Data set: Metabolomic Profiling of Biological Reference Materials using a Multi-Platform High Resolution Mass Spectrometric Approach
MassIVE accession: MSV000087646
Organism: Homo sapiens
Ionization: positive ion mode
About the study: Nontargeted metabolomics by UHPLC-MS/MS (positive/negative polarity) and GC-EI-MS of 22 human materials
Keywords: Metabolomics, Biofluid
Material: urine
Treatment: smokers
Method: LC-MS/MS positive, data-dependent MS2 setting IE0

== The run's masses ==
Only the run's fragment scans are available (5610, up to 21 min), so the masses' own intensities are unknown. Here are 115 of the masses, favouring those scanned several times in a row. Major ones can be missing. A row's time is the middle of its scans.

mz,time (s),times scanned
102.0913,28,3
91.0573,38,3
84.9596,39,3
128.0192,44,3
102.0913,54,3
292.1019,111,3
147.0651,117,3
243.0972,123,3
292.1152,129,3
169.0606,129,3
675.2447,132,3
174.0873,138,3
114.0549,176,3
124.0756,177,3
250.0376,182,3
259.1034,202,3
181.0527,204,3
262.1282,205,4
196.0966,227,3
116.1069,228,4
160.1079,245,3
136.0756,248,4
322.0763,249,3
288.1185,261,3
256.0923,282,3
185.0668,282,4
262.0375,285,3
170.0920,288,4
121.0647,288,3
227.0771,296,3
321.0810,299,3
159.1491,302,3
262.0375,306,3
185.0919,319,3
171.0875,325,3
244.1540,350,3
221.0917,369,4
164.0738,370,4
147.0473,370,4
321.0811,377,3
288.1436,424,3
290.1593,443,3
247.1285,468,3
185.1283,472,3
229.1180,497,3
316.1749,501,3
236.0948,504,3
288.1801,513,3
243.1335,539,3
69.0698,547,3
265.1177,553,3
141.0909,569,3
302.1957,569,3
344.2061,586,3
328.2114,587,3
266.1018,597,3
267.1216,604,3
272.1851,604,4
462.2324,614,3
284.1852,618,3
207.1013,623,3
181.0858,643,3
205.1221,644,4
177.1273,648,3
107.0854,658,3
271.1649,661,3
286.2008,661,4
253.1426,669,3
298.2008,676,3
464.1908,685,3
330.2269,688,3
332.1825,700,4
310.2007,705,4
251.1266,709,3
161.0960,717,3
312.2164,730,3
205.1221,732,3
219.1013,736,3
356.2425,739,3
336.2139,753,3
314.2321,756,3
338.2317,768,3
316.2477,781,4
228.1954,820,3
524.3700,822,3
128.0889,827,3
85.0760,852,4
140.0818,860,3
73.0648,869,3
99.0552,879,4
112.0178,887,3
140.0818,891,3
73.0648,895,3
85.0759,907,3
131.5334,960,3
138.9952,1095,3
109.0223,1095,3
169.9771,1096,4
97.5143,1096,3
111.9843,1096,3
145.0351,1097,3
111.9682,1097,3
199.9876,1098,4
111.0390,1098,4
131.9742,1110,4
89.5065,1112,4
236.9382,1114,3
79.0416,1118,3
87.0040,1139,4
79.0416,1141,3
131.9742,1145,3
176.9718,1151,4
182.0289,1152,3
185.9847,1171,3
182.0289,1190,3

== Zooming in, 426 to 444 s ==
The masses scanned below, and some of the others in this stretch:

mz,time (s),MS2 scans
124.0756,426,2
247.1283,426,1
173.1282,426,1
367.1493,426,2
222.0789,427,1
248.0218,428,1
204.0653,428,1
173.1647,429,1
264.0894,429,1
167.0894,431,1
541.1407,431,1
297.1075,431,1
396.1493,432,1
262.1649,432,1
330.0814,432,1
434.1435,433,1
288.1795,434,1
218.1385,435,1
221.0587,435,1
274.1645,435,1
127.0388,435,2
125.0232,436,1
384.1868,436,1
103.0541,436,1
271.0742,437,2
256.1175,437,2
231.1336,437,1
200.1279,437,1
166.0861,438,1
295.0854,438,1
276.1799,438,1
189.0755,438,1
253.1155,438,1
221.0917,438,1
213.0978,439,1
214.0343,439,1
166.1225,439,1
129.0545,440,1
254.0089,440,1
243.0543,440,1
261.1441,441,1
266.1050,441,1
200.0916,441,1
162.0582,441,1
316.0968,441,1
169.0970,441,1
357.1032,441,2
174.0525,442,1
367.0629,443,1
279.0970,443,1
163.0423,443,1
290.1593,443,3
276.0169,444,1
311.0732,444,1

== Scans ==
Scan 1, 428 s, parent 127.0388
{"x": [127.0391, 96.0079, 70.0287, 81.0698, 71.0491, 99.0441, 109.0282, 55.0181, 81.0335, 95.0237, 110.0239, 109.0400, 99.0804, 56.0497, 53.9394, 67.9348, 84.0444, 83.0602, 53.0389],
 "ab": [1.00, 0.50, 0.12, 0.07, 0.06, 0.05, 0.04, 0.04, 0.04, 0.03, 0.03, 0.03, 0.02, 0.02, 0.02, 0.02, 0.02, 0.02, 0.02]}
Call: The ion is C6H7O3+.

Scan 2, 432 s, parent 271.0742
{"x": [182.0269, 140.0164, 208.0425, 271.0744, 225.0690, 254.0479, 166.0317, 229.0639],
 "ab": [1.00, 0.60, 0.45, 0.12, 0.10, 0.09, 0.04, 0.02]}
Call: The ion is C11H15N2O4S+. Estimated probability 1.00.
Peaks: 140.0164 C6H6NOS+; 182.0269 C8H8NO2S+; 208.0425 C10H10NO2S+; 225.0690 C10H13N2O2S+; 254.0479 C11H12NO4S+; 271.0744 C11H15N2O4S+ (precursor)

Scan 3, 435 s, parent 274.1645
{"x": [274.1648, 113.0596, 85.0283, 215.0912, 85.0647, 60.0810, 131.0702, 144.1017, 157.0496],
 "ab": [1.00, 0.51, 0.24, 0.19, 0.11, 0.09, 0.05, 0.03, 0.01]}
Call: acylcarnitine; CAR 6:1;O; C13H23NO5; [M+H]+.
Peaks: 60.0810 C3H10N+; 85.0283 C4H5O2+; 85.0647 C5H9O+; 113.0596 C6H9O2+; 131.0702 C6H11O3+; 144.1017 C7H14NO2+; 215.0912 C10H15O5+; 274.1648 C13H24NO5+ (precursor)

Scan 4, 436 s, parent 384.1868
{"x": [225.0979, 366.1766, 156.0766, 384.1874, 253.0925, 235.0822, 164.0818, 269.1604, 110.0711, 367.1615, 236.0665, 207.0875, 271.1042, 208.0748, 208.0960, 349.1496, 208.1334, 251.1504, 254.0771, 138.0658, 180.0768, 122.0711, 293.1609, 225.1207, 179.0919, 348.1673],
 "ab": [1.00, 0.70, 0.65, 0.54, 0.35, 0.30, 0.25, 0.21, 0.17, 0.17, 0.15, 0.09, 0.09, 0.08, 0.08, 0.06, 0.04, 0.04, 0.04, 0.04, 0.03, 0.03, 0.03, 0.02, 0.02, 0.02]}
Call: Tentatively CC(C)CC(NC(=O)C(Cc1cnc[nH]1)NC(=O)C(N)CC(=O)O)C(=O)O or a related isomer (C16H25N5O6, [M+H]+). Estimated probability 0.51.
Peaks: 110.0711 C5H8N3+; 156.0766 C6H10N3O2+; 164.0818 C8H10N3O+; 207.0875 C9H11N4O2+; 208.0748 C14H10NO+; 208.0960 C11H14NO3+; 208.1334 C12H18NO2+; 225.0979 C9H13N4O3+; 235.0822 C10H11N4O3+; 236.0665 C10H10N3O4+; 251.1504 C12H19N4O2+; 253.0925 C10H13N4O4+; 269.1604 C12H21N4O3+; 271.1042 C10H15N4O5+; 349.1496 C16H21N4O5+; 366.1766 C16H24N5O5+; 367.1615 C16H23N4O6+; 384.1874 C16H26N5O6+ (precursor)

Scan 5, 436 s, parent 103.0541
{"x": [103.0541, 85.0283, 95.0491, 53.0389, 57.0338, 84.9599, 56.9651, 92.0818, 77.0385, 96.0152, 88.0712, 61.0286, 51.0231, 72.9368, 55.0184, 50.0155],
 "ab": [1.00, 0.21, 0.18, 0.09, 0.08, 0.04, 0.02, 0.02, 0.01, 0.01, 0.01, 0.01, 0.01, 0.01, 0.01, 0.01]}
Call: The ion is C8H7+.

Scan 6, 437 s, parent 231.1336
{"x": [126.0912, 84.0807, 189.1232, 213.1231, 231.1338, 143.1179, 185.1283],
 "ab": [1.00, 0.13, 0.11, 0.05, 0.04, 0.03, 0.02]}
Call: Likely N,N'-Diacetyl-lysine, CC(=O)NCCCCC(NC(C)=O)C(=O)O (C10H18N2O4, [M+H]+). Estimated probability 0.77.
Possible structures for C10H18N2O4 [M+H]+ (probability): N,N'-Diacetyl-lysine, CC(=O)NCCCCC(NC(C)=O)C(=O)O, p=0.77; none of these, p=0.23
Peaks: 84.0807 C5H10N+; 126.0912 C7H12NO+; 189.1232 C8H17N2O3+; 213.1231 C10H17N2O3+; 231.1338 C10H19N2O4+ (precursor)

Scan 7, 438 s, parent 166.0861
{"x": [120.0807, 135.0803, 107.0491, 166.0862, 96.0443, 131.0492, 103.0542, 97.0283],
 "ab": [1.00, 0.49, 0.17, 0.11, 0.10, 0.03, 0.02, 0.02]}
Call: The ion is C9H12NO2+. Estimated probability 1.00.
Peaks: 96.0443 C5H6NO+; 107.0491 C7H7O+; 120.0807 C8H10N+; 166.0862 C9H12NO2+ (precursor)

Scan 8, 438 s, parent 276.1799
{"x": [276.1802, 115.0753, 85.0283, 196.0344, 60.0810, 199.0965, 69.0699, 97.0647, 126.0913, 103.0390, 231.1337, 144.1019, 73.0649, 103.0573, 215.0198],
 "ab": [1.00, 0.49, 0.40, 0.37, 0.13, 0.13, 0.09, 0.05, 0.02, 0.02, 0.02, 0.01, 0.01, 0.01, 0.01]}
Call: [M+H]+ of CAR 6:0;O, C13H25NO5 (rule-based lipid annotation).
Peaks: 60.0810 C3H10N+; 69.0699 C5H9+; 85.0283 C4H5O2+; 97.0647 C6H9O+; 115.0753 C6H11O2+; 126.0913 C7H12NO+; 199.0965 C10H15O4+; 276.1802 C13H26NO5+ (precursor)

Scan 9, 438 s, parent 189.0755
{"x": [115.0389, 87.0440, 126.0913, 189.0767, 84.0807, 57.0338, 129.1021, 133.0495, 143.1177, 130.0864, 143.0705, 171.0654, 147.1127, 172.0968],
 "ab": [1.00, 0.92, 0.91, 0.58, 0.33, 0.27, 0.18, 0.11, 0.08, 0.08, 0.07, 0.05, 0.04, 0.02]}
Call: Losses from the precursor: C5H8O4 to 57.0338. Low-mass fragments fit 171.0654 C8H11O4+, 143.0705 C7H11O3+, 133.0495 C5H9O4+, 126.0913 C7H12NO+, 115.0389 C5H7O3+, 87.0440 C4H7O2+, 84.0807 C5H10N+, 57.0338 C3H5O+. No formula scored well. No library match.

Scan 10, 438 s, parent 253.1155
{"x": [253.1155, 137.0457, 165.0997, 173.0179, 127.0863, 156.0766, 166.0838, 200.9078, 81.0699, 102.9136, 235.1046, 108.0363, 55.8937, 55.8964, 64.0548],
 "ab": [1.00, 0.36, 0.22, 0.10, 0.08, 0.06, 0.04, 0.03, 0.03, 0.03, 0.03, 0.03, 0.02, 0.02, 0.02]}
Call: Appears at about the same time as scan 6, and the two masses fit one molecule, C10H18N2O4, as [M+H]+ there and [M+Na]+ here. So this ion is probably C10H18N2NaO4+.

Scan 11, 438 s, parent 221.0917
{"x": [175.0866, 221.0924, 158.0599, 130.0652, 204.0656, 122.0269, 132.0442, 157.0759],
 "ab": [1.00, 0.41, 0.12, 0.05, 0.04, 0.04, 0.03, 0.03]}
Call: Ion C11H13N2O3+, likely [M+H]+ of C11H12N2O3; structure open. Estimated probability 0.96.
Possible structures for C11H12N2O3 [M+H]+ (probability): Oxindolylalanine, NC(CC1C(=O)Nc2ccccc21)C(=O)O, p=0.58; O=C(O)C1CC2c3ccccc3NOC2N1, p=0.04; 2-(3-amino-2-oxo-3,4-dihydro-1H-quinolin-4-yl)acetic acid, NC1C(=O)Nc2ccccc2C1CC(=O)O, p=0.04; O=C(O)C1CC2(O)c3ccccc3NC2N1, p=0.03; none of these, p=0.31
Peaks: 130.0652 C9H8N+; 158.0599 C10H8NO+; 175.0866 C10H11N2O+; 221.0924 C11H13N2O3+ (precursor)

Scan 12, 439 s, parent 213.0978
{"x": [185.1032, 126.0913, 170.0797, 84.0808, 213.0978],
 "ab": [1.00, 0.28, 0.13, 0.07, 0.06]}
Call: Tentatively CN(C=O)c1c(N)n(C)c(=O)n(C)c1=O (C8H12N4O3, [M+H]+). Estimated probability 0.63. Class: Diazines.
Possible structures for C8H12N4O3 [M+H]+ (probability): CN(C=O)c1c(N)n(C)c(=O)n(C)c1=O, p=0.63; none of these, p=0.37
Peaks: 84.0808 C5H10N+; 126.0913 C7H12NO+; 170.0797 C6H10N4O2+•; 185.1032 C7H13N4O2+; 213.0978 C8H13N4O3+ (precursor)

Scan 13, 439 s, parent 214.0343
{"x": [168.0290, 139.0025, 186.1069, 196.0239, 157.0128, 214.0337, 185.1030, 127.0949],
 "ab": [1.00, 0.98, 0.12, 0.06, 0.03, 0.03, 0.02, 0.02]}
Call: Likely 5-((carboxymethyl)-carbamoyl)furan-2-carboxylic acid, O=C(O)CNC(=O)c1ccc(C(=O)O)o1 (C8H7NO6, [M+H]+). Estimated probability 0.73.
Possible structures for C8H7NO6 [M+H]+ (probability): 5-((carboxymethyl)-carbamoyl)furan-2-carboxylic acid, O=C(O)CNC(=O)c1ccc(C(=O)O)o1, p=0.73; none of these, p=0.27
Peaks: 168.0290 C7H6NO4+; 196.0239 C8H6NO5+; 214.0337 C8H8NO6+ (precursor)

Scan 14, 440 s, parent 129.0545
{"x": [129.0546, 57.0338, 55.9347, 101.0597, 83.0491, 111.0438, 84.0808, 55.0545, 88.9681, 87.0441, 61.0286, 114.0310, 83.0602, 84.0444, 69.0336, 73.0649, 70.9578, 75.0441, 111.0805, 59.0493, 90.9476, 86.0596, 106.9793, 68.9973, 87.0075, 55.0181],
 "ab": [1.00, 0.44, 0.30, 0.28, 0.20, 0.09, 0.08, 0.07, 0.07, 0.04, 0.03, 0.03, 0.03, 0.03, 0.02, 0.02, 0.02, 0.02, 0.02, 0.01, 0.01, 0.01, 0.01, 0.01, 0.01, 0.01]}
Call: Losses from the precursor: H2O to 111.0438, CO to 101.0597, CH2O2 to 83.0491, C2H2O3 to 55.0545. Low-mass fragments fit 111.0438 C6H7O2+, 101.0597 C5H9O2+, 87.0441 C4H7O2+, 84.0444 C4H6NO+, 83.0602 C4H7N2+, 83.0491 C5H7O+, 73.0649 C4H9O+, 69.0336 C4H5O+, 61.0286 C2H5O2+, 57.0338 C3H5O+, 55.0545 C4H7+. No formula scored well. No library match.

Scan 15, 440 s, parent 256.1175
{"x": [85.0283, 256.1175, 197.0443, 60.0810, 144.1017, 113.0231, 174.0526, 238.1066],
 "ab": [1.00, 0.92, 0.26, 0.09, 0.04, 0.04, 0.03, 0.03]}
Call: The ion is C12H18NO5+. Estimated probability 0.99.
Peaks: 60.0810 C3H10N+; 85.0283 C4H5O2+; 144.1017 C7H14NO2+; 197.0443 C9H9O5+; 256.1175 C12H18NO5+ (precursor)

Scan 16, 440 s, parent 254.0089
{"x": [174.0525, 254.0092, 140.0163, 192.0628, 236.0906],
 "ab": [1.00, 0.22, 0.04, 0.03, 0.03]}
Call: Likely Paracetamol sulfate, CC(=O)Nc1ccc(OS(=O)(=O)O)cc1 (C8H9NO5S, [M+Na]+). Estimated probability 0.76.
Possible structures for C8H9NO5S [M+Na]+ (probability): Paracetamol sulfate, CC(=O)Nc1ccc(OS(=O)(=O)O)cc1, p=0.76; Captan SO3, O=C1N=C(OS(=O)(=O)O)C2CC=CCC12, p=0.04; none of these, p=0.20
Peaks: 174.0525 C8H9NNaO2+; 254.0092 C8H9NNaO5S+ (precursor)

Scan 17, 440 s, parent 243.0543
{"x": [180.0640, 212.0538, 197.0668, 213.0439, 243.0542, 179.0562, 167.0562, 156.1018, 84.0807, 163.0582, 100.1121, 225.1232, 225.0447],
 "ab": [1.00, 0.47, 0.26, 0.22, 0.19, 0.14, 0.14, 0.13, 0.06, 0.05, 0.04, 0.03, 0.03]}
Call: Tentative composition C8H11N4O3S+. Estimated probability 0.61.
Peaks: 84.0807 C5H10N+; 167.0562 C6H7N4O2+; 179.0562 C7H7N4O2+; 180.0640 C7H8N4O2+•; 197.0668 C7H9N4O3+; 213.0439 C7H9N4O2S+; 243.0542 C8H11N4O3S+ (precursor)

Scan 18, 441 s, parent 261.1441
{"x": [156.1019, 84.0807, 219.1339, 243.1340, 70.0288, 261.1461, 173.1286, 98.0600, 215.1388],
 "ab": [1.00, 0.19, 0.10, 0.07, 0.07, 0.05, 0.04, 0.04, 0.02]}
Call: Ion C11H21N2O5+, likely [M+H]+ of C11H20N2O5; structure open. Estimated probability 0.97.
Possible structures for C11H20N2O5 [M+H]+ (probability): CC(=O)NC(CCCCNC(=O)C(C)O)C(=O)O (in silico), p=0.13; none of these, p=0.87
Peaks: 70.0288 C3H4NO+; 84.0807 C5H10N+; 156.1019 C8H14NO2+; 219.1339 C9H19N2O4+; 243.1340 C11H19N2O4+; 261.1461 C11H21N2O5+ (precursor)

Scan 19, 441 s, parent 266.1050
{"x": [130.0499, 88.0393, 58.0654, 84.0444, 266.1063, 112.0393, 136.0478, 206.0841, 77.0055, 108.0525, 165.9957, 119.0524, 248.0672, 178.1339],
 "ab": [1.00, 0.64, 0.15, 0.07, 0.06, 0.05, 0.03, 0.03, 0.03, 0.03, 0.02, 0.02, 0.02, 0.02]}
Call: Tentative composition C10H20NO5S+. This ion alone may not settle the call. Estimated probability 0.68.
Peaks: 58.0654 C3H8N+; 84.0444 C4H6NO+; 88.0393 C3H6NO2+; 112.0393 C5H6NO2+; 130.0499 C5H8NO3+; 266.1063 C10H20NO5S+ (precursor)

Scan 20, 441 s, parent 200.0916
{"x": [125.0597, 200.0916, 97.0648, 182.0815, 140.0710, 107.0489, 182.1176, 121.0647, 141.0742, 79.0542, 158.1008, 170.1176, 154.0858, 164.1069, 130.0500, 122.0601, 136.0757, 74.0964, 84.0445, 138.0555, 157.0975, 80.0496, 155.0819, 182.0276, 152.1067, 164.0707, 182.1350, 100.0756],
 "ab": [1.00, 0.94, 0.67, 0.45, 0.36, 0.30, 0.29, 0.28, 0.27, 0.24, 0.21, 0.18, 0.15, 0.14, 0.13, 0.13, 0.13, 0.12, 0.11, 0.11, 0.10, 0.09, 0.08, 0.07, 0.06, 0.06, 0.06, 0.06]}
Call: The ion is C9H14NO4+. Estimated probability 1.00.
Peaks: 79.0542 C6H7+; 80.0496 C5H6N+; 84.0445 C4H6NO+; 97.0648 C6H9O+; 100.0756 C5H10NO+; 107.0489 C7H7O+; 121.0647 C8H9O+; 122.0601 C7H8NO+; 125.0597 C7H9O2+; 130.0500 C5H8NO3+; 136.0757 C8H10NO+; 138.0555 C7H8NO2+; 140.0710 C7H10NO2+; 154.0858 C8H12NO2+; 164.0707 C9H10NO2+; 182.0815 C9H12NO3+; 200.0916 C9H14NO4+ (precursor)

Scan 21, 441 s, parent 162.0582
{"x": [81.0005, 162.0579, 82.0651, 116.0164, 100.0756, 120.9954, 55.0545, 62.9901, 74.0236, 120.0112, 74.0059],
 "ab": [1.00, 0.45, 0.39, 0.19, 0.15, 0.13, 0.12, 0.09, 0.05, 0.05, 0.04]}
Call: The ion is C6H12NO2S+. Estimated probability 1.00.
Peaks: 55.0545 C4H7+; 62.9901 CH3OS+; 74.0236 C2H4NO2+; 81.0005 CH5O2S+; 82.0651 C5H8N+; 100.0756 C5H10NO+; 116.0164 C4H6NOS+; 120.0112 C3H6NO2S+; 162.0579 C6H12NO2S+ (precursor)

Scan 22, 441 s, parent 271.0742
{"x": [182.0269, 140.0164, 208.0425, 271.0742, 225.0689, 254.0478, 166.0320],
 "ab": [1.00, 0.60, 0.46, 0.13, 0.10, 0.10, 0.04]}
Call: Tentatively 3-(Cystein-S-yl)paracetamol, CC(=O)Nc1ccc(O)c(SCC(N)C(=O)O)c1 (C11H14N2O4S, [M+H]+). Estimated probability 0.64.
Possible structures for C11H14N2O4S [M+H]+ (probability): 3-(Cystein-S-yl)paracetamol, CC(=O)Nc1ccc(O)c(SCC(N)C(=O)O)c1, p=0.64; none of these, p=0.36
Peaks: 140.0164 C6H6NOS+; 182.0269 C8H8NO2S+; 208.0425 C10H10NO2S+; 225.0689 C10H13N2O2S+; 254.0478 C11H12NO4S+; 271.0742 C11H15N2O4S+ (precursor)

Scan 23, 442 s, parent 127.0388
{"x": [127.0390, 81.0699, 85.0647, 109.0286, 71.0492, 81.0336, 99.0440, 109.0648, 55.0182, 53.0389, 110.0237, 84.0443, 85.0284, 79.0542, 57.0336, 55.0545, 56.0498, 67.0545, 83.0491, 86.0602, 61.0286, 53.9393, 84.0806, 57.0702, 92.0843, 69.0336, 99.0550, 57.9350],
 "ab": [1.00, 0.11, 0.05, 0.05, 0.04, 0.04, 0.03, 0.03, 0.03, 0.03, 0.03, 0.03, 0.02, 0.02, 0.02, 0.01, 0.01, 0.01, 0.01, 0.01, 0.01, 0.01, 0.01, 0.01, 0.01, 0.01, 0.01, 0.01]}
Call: The ion is C6H7O3+. Estimated probability 0.99.
Peaks: 53.0389 C4H5+; 55.0182 C3H3O+; 55.0545 C4H7+; 57.0336 C3H5O+; 61.0286 C2H5O2+; 69.0336 C4H5O+; 71.0492 C4H7O+; 81.0336 C5H5O+; 83.0491 C5H7O+; 85.0284 C4H5O2+; 99.0440 C5H7O2+; 109.0286 C6H5O2+; 127.0390 C6H7O3+ (precursor)

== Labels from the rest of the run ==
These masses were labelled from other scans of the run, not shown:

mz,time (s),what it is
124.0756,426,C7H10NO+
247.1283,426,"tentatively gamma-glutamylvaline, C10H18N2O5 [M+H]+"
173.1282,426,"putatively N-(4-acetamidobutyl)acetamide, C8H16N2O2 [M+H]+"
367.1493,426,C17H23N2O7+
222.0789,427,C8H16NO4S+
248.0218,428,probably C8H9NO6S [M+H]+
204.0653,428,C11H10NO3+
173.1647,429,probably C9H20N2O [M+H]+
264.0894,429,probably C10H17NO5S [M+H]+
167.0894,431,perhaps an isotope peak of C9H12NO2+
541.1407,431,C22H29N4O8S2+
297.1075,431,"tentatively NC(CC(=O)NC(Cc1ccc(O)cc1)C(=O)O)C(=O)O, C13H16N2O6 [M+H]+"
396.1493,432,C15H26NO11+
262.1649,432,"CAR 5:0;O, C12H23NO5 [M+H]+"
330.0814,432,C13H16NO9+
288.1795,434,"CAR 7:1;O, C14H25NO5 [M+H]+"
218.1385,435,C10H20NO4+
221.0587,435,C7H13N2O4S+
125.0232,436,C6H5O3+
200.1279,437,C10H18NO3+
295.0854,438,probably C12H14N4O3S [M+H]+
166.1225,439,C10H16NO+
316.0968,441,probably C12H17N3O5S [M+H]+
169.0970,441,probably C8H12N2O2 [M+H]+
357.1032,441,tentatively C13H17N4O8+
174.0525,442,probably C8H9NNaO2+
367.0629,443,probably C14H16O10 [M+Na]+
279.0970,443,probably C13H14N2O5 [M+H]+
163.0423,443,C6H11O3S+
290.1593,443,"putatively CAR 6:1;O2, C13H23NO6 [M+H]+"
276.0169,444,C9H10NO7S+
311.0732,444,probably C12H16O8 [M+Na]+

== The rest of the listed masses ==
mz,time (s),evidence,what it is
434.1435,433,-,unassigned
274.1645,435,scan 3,"CAR 6:1;O, C13H23NO5 [M+H]+"
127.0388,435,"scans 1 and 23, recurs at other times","probably C6H7O3+ (perhaps background, or a peak's tail)"
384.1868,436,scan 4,"tentatively CC(C)CC(NC(=O)C(Cc1cnc[nH]1)NC(=O)C(N)CC(=O)O)C(=O)O or an isomer, C16H25N5O6 [M+H]+"
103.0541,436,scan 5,probably C8H7+
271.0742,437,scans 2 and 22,"tentatively 3-(Cystein-S-yl)paracetamol, C11H14N2O4S [M+H]+"
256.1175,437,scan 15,C12H18NO5+
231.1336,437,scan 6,"likely N,N'-Diacetyl-lysine, C10H18N2O4 [M+H]+"
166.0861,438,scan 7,C9H12NO2+
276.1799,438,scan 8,"CAR 6:0;O, C13H25NO5 [M+H]+"
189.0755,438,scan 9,unassigned
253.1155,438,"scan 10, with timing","probably [M+Na]+ of the molecule that gives 231.1336 (likely N,N'-Diacetyl-lysine)"
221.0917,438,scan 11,probably C11H12N2O3 [M+H]+
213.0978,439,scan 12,"tentatively CN(C=O)c1c(N)n(C)c(=O)n(C)c1=O, C8H12N4O3 [M+H]+"
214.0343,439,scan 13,"likely 5-((carboxymethyl)-carbamoyl)furan-2-carboxylic acid, C8H7NO6 [M+H]+"
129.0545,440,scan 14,unassigned
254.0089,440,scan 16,"likely Paracetamol sulfate, C8H9NO5S [M+Na]+"
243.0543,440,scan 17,tentatively C8H11N4O3S+
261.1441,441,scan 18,probably C11H20N2O5 [M+H]+
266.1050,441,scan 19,tentatively C10H20NO5S+
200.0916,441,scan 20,C9H14NO4+
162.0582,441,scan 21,C6H12NO2S+

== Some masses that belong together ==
- At 437 s, 2 masses probably come from one molecule, likely N,N'-Diacetyl-lysine (C10H18N2O4): 231.1336 [M+H]+ and 253.1155 [M+Na]+.